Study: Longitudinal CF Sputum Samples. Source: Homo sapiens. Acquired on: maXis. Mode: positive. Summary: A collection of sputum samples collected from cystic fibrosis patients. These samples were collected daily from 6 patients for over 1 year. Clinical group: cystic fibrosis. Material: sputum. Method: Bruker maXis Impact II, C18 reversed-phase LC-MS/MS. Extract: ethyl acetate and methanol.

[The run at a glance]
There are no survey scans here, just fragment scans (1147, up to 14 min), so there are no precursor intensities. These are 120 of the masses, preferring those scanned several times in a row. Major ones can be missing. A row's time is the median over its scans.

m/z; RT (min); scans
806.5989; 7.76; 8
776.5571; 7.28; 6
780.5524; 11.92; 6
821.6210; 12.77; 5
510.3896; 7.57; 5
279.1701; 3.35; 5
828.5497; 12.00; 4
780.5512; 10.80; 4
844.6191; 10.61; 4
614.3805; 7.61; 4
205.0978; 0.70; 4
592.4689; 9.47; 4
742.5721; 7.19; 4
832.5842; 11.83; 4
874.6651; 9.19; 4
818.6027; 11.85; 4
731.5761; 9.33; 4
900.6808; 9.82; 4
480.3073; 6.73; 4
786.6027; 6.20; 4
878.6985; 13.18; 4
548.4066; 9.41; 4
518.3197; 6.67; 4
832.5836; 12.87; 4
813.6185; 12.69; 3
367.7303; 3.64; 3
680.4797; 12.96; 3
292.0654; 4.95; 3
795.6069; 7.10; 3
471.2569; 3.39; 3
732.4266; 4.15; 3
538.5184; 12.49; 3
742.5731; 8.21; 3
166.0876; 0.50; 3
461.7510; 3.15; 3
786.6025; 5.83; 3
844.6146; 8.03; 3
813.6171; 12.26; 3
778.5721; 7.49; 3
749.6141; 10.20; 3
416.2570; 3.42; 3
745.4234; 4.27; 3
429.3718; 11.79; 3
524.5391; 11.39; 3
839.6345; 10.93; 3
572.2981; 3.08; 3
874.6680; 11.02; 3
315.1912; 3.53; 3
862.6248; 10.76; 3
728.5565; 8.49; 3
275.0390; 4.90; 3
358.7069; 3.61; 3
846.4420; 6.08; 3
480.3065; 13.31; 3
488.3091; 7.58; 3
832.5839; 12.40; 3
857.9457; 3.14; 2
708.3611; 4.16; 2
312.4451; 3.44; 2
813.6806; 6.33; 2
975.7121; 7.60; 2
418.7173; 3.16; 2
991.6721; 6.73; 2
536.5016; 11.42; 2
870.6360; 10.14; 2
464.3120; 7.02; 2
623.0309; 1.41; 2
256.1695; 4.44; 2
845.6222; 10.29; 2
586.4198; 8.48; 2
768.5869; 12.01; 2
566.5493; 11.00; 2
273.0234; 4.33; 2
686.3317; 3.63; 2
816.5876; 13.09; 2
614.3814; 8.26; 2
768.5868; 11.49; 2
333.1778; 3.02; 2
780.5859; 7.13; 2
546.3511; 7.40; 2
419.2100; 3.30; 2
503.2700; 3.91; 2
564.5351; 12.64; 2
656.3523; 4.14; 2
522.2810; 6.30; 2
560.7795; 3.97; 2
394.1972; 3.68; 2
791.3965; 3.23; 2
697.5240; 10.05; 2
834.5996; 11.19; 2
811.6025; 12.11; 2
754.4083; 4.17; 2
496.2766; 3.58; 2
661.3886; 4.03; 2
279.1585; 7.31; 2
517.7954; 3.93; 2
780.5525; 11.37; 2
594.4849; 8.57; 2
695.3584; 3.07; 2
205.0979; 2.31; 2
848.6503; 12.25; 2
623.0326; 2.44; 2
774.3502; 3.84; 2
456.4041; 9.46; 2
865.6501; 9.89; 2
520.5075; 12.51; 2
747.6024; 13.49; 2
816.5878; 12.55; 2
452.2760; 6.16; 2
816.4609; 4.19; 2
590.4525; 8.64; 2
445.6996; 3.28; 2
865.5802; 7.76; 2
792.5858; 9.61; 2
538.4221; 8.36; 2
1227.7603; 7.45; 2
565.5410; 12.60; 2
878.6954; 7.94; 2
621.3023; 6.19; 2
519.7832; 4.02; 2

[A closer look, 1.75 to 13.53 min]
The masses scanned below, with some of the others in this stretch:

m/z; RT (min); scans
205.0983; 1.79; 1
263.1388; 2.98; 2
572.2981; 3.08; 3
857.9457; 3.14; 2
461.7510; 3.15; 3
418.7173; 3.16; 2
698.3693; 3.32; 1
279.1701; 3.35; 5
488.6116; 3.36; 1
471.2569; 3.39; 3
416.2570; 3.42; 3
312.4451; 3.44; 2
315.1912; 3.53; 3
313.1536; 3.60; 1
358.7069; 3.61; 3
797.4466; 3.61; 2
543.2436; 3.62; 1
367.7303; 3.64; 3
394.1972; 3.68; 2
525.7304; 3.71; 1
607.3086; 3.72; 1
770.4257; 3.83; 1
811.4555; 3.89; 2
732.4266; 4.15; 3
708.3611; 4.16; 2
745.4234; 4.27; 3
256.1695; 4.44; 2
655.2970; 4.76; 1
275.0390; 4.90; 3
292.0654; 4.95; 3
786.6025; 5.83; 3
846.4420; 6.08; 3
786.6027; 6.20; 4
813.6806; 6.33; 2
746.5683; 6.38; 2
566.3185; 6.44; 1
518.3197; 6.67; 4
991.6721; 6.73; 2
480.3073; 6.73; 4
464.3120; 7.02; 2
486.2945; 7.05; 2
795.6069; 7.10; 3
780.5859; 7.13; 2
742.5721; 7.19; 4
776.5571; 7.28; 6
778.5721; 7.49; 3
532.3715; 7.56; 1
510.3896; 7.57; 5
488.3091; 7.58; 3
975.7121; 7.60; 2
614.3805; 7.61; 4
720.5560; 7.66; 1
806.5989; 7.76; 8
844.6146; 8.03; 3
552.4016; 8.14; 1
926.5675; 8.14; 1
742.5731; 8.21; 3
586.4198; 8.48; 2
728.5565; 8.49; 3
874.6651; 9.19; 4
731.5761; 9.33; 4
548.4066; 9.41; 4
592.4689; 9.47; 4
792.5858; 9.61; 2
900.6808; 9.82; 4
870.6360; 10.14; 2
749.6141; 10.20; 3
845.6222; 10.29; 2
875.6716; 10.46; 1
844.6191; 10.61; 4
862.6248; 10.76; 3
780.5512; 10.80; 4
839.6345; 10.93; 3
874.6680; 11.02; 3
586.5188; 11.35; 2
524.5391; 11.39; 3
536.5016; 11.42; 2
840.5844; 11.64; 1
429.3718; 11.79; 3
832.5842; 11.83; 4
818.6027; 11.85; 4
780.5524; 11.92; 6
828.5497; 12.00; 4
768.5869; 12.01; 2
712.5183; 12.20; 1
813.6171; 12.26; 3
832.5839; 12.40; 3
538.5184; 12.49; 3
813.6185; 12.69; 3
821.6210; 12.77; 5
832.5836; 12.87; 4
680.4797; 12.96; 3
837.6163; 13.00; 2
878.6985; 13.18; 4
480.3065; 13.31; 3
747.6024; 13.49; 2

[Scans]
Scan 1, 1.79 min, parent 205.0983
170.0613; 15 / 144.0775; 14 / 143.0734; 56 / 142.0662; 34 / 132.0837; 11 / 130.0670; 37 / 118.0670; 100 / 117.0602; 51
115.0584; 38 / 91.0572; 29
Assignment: C11H13N2O2+; most likely C11H12N2O2 as [M+H]+. No structure assigned. Estimated probability 0.85. Class: Indoles and derivatives.
Fragment ions: 170.0613 C11H8NO+ loss of H2O + NH3; 142.0662 C10H8N+ loss of CH5NO2; 130.0670 C9H8N+ loss of C2H5NO2; 118.0670 C8H8N+ loss of C3H5NO2

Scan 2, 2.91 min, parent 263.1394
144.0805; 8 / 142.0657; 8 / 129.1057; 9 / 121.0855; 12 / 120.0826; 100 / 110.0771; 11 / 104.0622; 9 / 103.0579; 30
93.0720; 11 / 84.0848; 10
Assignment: C14H19N2O3+; most likely C14H18N2O3 as [M+H]+. No structure assigned. Estimated probability 0.92.
Fragment ions: 144.0805 C10H10N+; 142.0657 C10H8N+; 120.0826 C8H10N+

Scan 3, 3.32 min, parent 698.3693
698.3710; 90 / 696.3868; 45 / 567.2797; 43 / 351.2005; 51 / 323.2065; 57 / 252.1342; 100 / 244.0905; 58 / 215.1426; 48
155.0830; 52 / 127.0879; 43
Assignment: Tentative composition C31H52N7O11+. A better scan would help confirm this. Estimated probability 0.74.
Fragment ions: 698.3710 precursor; 252.1342 C12H18N3O3+; 215.1426 C15H19O+; 155.0830 C7H11N2O2+; 127.0879 C6H11N2O+

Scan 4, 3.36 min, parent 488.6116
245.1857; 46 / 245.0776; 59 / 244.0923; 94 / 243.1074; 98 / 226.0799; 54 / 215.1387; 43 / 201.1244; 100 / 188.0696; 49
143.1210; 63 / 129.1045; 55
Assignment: No annotation.

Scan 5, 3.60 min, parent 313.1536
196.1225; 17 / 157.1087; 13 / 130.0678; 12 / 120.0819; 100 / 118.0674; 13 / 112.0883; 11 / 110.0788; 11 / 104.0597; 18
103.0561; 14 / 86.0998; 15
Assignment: Tentatively Phe-Phe, NC(Cc1ccccc1)C(=O)NC(Cc1ccccc1)C(=O)O or a related isomer (C18H20N2O3, [M+H]+). Estimated probability 0.56.
Fragment ions: 120.0819 C8H10N+; 103.0561 C8H7+

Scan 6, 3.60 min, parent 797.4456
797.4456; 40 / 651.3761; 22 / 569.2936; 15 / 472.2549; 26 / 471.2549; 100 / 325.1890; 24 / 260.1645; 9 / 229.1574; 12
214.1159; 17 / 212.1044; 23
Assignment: Tentative composition C35H61N10O11+. Estimated probability 0.75.
Fragment ions: 797.4456 precursor; 212.1044 C9H14N3O3+

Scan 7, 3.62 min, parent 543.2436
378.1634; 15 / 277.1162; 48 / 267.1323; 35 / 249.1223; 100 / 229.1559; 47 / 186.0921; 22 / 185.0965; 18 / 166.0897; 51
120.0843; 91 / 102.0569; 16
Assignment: C27H35N4O8+; most likely C27H34N4O8 as [M+H]+. No structure assigned. A better scan would help confirm this. Estimated probability 0.75.
Fragment ions: 229.1559 C11H21N2O3+; 186.0921 C12H12NO+; 185.0965 C13H13O+; 102.0569 C4H8NO2+

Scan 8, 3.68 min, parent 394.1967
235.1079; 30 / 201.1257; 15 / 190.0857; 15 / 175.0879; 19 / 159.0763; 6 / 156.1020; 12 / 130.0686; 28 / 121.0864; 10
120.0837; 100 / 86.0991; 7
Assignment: Composition C19H28N3O6+; not identified further. Some main peaks are unassigned, so the spectrum may be mixed.

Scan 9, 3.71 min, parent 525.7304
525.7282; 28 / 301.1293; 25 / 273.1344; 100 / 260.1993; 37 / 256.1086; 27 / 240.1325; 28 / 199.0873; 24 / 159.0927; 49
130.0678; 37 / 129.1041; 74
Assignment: Fragments with one fitting formula: 129.1041 C6H13N2O+.

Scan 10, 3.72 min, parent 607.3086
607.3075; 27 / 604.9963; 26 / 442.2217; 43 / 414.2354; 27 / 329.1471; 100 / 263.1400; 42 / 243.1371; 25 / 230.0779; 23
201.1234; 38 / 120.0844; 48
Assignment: C28H43N6O9+; most likely C28H42N6O9 as [M+H]+. No structure assigned. A better scan would help confirm this. Estimated probability 0.74.
Fragment ions: 607.3075 precursor; 263.1400 C14H19N2O3+; 230.0779 C8H12N3O5+; 201.1234 C9H17N2O3+

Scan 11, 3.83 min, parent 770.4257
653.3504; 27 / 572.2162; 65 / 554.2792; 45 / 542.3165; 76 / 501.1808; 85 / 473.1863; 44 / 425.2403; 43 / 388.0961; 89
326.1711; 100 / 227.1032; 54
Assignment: C35H60N7O12+; most likely C35H59N7O12 as [M+H]+. No structure assigned. Estimated probability 0.86.
Fragment ions: 572.2162 C23H34N5O12+; 501.1808 C20H29N4O11+

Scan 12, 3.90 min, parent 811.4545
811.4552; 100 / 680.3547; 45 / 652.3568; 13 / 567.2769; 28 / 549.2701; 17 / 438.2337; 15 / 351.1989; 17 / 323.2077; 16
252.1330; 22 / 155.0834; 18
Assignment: Tentative composition C37H63N8O12+. Estimated probability 0.59.
Fragment ions: 811.4552 precursor; 680.3547 C32H50N5O11+; 155.0834 C7H11N2O2+

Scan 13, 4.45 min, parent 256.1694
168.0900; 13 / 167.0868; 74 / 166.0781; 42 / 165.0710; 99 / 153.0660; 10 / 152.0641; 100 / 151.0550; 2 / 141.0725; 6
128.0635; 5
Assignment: Composition C17H22NO+; not identified further. Estimated probability 1.00.
Fragment ions: 167.0868 C13H11+ loss of C4H11NO

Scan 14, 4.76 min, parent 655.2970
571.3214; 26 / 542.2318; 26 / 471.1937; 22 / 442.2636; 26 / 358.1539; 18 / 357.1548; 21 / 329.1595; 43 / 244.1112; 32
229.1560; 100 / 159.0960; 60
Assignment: Not annotated.

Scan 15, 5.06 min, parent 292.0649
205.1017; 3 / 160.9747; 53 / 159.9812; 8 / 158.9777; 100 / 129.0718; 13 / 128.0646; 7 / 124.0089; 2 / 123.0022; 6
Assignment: Composition C16H16Cl2N+; not identified further. Estimated probability 1.00.
Fragment ions: 158.9777 C7H5Cl2+; 129.0718 C10H9+

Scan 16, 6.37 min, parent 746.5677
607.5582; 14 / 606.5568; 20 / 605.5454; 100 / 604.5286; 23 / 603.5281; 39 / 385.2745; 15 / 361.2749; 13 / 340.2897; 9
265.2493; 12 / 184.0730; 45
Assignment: Composition C41H81NO8P+; not identified further. Estimated probability 0.98.
Fragment ions: 606.5568 C35H77NO4P+; 361.2749 C23H37O3+; 184.0730 C5H15NO4P+

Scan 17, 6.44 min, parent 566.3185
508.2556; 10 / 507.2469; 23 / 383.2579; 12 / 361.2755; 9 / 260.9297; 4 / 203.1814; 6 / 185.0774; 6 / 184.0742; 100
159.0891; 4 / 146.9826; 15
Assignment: Composition C28H50NNaO7P+; not identified further. Estimated probability 1.00.
Fragment ions: 507.2469 C25H41NaO7P+ loss of C3H9N; 203.1814 C15H23+; 146.9826 C2H5NaO4P+

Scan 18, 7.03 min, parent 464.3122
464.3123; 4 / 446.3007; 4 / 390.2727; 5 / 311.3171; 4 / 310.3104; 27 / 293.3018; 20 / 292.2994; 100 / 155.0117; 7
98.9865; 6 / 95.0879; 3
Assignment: C23H46NO6P, seen as [M+H]+: LPE O-18:2.
Fragment ions: 464.3123 precursor; 446.3007 C23H45NO5P+ loss of H2O; 310.3104 C20H40NO+; 292.2994 C20H38N+

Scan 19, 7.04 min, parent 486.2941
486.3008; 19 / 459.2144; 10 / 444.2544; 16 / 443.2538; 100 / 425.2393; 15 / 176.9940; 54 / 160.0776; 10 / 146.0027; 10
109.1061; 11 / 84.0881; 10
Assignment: Comes out with scan 18, and the two masses fit one molecule, C23H46NO6P, as [M+H]+ there and [M+Na]+ here. So this ion is probably C23H46NNaO6P+.
Fragment ions: 486.3008 precursor; 443.2538 C21H41NaO6P+ loss of C2H5N; 425.2393 C21H39NaO5P+ loss of C2H7NO; 160.0776 C10H10NO+

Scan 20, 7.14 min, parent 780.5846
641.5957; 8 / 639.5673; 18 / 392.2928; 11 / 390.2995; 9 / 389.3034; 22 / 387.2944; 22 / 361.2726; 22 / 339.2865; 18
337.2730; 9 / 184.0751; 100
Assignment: Tentative composition C45H83NO7P+. Estimated probability 0.64.
Fragment ions: 390.2995 C24H40NO3+; 389.3034 C25H41O3+; 361.2726 C23H37O3+; 339.2865 C21H39O3+; 337.2730 C21H37O3+

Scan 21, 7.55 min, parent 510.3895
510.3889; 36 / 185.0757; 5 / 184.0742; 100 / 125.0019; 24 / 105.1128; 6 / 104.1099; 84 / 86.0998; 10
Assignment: LPC O-18:0, C26H56NO6P, [M+H]+ (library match). The spectrum gives chain length, not branching or attachment site.

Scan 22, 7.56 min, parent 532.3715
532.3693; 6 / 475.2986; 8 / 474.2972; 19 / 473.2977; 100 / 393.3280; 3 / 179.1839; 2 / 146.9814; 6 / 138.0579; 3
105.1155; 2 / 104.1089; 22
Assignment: Elutes with scan 21, and the two masses fit one molecule, C26H56NO6P, as [M+H]+ there and [M+Na]+ here. Tentative: LPC O-18:0 (C26H56NO6P, [M+Na]+). The spectrum gives chain length, not branching or attachment site.
Fragment ions: 532.3693 precursor; 474.2972 C22H46NNaO6P+ loss of C4H10; 473.2977 C23H47NaO6P+ loss of C3H9N; 146.9814 C2H5NaO4P+; 104.1089 C5H14NO+

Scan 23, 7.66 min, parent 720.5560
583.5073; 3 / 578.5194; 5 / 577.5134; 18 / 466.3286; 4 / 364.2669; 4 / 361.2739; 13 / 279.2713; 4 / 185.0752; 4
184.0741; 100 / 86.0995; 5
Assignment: Lipid: PC 31:0 (C39H78NO8P, [M+H]+).
Fragment ions: 361.2739 C23H37O3+; 279.2713 C19H35O+

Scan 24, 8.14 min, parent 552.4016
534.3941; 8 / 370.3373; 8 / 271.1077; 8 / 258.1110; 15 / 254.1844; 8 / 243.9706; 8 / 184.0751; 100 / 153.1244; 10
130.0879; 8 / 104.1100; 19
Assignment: C28H59NO7P+; most likely C28H58NO7P as [M+H]+. No structure assigned. Estimated probability 0.93.
Fragment ions: 534.3941 C28H57NO6P+ loss of H2O; 271.1077 C13H20O4P+; 130.0879 C6H12NO2+

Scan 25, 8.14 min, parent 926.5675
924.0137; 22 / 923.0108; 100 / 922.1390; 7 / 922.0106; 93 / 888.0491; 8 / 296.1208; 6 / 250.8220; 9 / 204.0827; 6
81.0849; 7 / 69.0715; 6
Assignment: Tentative composition C47H86NNaO13P+. Another ion of the same compound would help confirm this. Some main peaks are unassigned, so the spectrum may be mixed.

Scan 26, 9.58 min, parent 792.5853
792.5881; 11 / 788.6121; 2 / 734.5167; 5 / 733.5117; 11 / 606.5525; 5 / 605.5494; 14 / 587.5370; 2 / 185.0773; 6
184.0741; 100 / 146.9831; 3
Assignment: Level 4: C44H84NNaO7P+.
Fragment ions: 792.5881 precursor; 733.5117 C41H75NaO7P+ loss of C3H9N

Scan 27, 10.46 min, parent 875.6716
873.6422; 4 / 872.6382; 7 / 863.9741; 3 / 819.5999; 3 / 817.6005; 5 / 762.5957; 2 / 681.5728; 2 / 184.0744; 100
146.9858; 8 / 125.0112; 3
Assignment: A weak lead: PC O-44:7, C52H92NO7P, [M+H]+. The selected precursor is its M+1 isotope peak. Estimated probability 0.64.

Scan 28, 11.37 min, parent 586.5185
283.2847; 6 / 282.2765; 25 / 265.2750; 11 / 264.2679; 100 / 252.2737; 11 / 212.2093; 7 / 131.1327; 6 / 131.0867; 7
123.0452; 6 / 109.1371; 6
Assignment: C38H68NO3+; most likely C38H67NO3 as [M+H]+. No structure assigned. Estimated probability 0.95.
Fragment ions: 282.2765 C18H36NO+; 264.2679 C18H34N+; 131.0867 C10H11+; 123.0452 C7H7O2+

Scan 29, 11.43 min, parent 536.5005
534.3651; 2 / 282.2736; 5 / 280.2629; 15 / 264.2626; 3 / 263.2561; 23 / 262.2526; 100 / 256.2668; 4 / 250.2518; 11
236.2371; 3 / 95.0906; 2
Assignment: C34H66NO3+; most likely C34H65NO3 as [M+H]+. No structure assigned. Estimated probability 0.98.
Fragment ions: 280.2629 C18H34NO+; 262.2526 C18H32N+; 250.2518 C17H32N+

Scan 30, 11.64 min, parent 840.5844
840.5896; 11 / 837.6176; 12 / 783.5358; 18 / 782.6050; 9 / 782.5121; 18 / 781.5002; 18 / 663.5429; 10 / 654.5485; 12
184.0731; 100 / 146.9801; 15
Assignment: Composition C48H84NNaO7P+; not identified further. Another ion of the same compound would help confirm this. Estimated probability 0.93.
Fragment ions: 840.5896 precursor; 783.5358 C45H77NaO7P+ loss of C3H7N; 782.5121 C44H74NNaO7P+ loss of C4H10

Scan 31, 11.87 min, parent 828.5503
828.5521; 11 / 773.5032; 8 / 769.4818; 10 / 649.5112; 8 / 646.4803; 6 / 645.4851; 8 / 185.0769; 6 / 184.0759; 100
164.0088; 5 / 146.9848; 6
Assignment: Tentative composition C46H80NNaO8P+. Estimated probability 0.85.
Fragment ions: 828.5521 precursor; 773.5032 C43H75NaO8P+ loss of C3H5N; 769.4818 C43H71NaO8P+ loss of C3H9N; 184.0759 C12H10NO+; 164.0088 C2H8NNaO4P+; 146.9848 C4H4O4P+

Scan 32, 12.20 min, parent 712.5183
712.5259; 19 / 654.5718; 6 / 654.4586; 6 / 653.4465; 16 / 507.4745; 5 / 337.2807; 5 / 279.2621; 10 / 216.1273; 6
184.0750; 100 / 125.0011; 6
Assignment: Tentative composition C40H75NO7P+. A better scan would help confirm this. Estimated probability 0.60.
Fragment ions: 712.5259 precursor; 125.0011 C2H6O4P+

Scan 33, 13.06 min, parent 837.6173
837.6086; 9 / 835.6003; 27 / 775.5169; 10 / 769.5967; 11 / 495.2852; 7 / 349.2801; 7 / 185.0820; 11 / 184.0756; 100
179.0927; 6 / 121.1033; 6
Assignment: C47H86N2O8P+; most likely C47H82NO8P as [M+NH4]+. No structure assigned. A better scan would help confirm this. Estimated probability 0.72.
Fragment ions: 837.6086 precursor; 179.0927 C7H15O5+

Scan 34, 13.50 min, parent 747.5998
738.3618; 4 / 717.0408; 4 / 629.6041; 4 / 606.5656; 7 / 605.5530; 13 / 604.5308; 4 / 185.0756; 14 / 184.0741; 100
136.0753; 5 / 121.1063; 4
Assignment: Composition C41H84N2O7P+; not identified further. Estimated probability 0.94.
Fragment ions: 606.5656 C35H77NO4P+; 136.0753 C8H10NO+

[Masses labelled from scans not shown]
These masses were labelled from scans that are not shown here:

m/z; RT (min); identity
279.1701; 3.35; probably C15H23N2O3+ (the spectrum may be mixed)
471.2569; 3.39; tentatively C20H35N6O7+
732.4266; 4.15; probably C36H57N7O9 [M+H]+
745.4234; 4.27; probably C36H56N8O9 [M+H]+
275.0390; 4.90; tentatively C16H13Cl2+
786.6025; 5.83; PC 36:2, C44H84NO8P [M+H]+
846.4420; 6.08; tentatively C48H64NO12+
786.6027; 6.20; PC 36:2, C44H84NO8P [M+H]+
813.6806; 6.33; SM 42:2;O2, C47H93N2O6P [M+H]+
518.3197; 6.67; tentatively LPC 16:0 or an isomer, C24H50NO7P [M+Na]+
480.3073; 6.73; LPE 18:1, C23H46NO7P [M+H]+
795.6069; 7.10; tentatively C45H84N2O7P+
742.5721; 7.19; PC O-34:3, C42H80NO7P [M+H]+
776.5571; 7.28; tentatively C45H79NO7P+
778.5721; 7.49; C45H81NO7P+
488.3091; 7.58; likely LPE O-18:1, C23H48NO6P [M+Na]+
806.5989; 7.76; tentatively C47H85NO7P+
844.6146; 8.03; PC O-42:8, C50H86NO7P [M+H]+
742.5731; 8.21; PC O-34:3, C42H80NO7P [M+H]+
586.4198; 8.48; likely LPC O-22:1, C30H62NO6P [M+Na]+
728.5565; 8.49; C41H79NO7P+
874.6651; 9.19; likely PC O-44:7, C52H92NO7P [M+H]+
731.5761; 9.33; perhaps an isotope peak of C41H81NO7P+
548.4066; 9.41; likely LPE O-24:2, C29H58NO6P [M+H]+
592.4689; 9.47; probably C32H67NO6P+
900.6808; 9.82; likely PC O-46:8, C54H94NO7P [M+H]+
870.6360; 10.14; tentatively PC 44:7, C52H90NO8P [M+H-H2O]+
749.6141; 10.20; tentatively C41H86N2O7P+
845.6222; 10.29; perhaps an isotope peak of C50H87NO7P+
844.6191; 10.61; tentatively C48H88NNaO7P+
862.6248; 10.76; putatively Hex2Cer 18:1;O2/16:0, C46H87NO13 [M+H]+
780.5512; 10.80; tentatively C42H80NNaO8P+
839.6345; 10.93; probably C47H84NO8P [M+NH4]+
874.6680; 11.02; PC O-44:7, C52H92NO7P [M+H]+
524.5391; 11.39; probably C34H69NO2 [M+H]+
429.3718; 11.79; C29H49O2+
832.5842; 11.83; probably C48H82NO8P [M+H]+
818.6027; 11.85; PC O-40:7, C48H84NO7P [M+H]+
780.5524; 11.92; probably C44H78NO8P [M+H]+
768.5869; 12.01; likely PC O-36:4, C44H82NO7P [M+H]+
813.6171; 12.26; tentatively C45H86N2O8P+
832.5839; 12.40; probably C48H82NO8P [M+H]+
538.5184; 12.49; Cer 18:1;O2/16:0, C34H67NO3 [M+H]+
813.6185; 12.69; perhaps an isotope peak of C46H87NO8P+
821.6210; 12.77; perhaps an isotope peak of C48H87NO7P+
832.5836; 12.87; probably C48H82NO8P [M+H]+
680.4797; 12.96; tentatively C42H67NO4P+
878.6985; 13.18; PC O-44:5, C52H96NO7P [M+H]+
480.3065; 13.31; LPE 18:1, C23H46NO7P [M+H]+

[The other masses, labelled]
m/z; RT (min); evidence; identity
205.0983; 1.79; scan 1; probably C11H12N2O2 [M+H]+
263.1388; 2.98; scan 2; probably C14H18N2O3 [M+H]+
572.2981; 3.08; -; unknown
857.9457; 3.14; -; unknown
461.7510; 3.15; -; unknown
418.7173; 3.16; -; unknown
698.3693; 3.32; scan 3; tentatively C31H52N7O11+
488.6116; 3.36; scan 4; unknown
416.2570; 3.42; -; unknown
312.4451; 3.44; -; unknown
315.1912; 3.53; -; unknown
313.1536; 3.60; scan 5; tentatively Phe-Phe or an isomer, C18H20N2O3 [M+H]+
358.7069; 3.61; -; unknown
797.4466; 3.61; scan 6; tentatively C35H61N10O11+
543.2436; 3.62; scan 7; probably C27H34N4O8 [M+H]+
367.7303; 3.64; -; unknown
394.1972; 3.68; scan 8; probably C19H28N3O6+ (the spectrum may be mixed)
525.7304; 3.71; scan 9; unknown
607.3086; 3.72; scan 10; probably C28H42N6O9 [M+H]+
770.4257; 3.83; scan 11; probably C35H59N7O12 [M+H]+
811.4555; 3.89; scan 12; tentatively C37H63N8O12+
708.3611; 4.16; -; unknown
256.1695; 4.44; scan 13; C17H22NO+
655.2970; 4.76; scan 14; unknown
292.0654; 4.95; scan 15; C16H16Cl2N+
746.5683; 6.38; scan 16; C41H81NO8P+
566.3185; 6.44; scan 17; C28H50NNaO7P+
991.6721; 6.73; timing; probably [2M+H]+ of the molecule that gives 518.3197 (tentatively LPC 16:0 or an isomer)
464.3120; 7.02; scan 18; putatively LPE O-18:2, C23H46NO6P [M+H]+
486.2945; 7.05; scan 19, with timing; probably [M+Na]+ of the molecule that gives 464.3120 (putatively LPE O-18:2)
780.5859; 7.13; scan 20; tentatively C45H83NO7P+
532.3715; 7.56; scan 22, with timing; probably [M+Na]+ of the molecule that gives 510.3896 (putatively LPC O-18:0)
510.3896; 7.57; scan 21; putatively LPC O-18:0, C26H56NO6P [M+H]+
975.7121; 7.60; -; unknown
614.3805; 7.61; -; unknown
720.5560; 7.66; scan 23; PC 31:0, C39H78NO8P [M+H]+
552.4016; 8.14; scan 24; probably C28H58NO7P [M+H]+
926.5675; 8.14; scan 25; tentatively C47H86NNaO13P+ (the spectrum may be mixed)
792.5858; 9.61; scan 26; C44H84NNaO7P+
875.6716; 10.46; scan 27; perhaps an isotope peak of C52H93NO7P+
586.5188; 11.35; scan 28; probably C38H67NO3 [M+H]+
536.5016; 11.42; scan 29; probably C34H65NO3 [M+H]+
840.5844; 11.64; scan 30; probably C48H84NNaO7P+
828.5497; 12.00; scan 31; tentatively C46H80NNaO8P+
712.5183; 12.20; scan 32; tentatively C40H75NO7P+
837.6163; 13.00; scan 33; probably C47H82NO8P [M+NH4]+
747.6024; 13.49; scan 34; C41H84N2O7P+

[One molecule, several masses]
- At 6.67 min, 2 masses probably come from one molecule, tentatively LPC 16:0 or an isomer (C24H50NO7P): 518.3197 [M+Na]+ and 991.6721 [2M+H]+.
- At 7.02 min, 2 masses probably come from one molecule, putatively LPE O-18:2 (C23H46NO6P): 464.3120 [M+H]+ and 486.2945 [M+Na]+.
- At 7.57 min, 2 masses probably come from one molecule, putatively LPC O-18:0 (C26H56NO6P): 510.3896 [M+H]+ and 532.3715 [M+Na]+.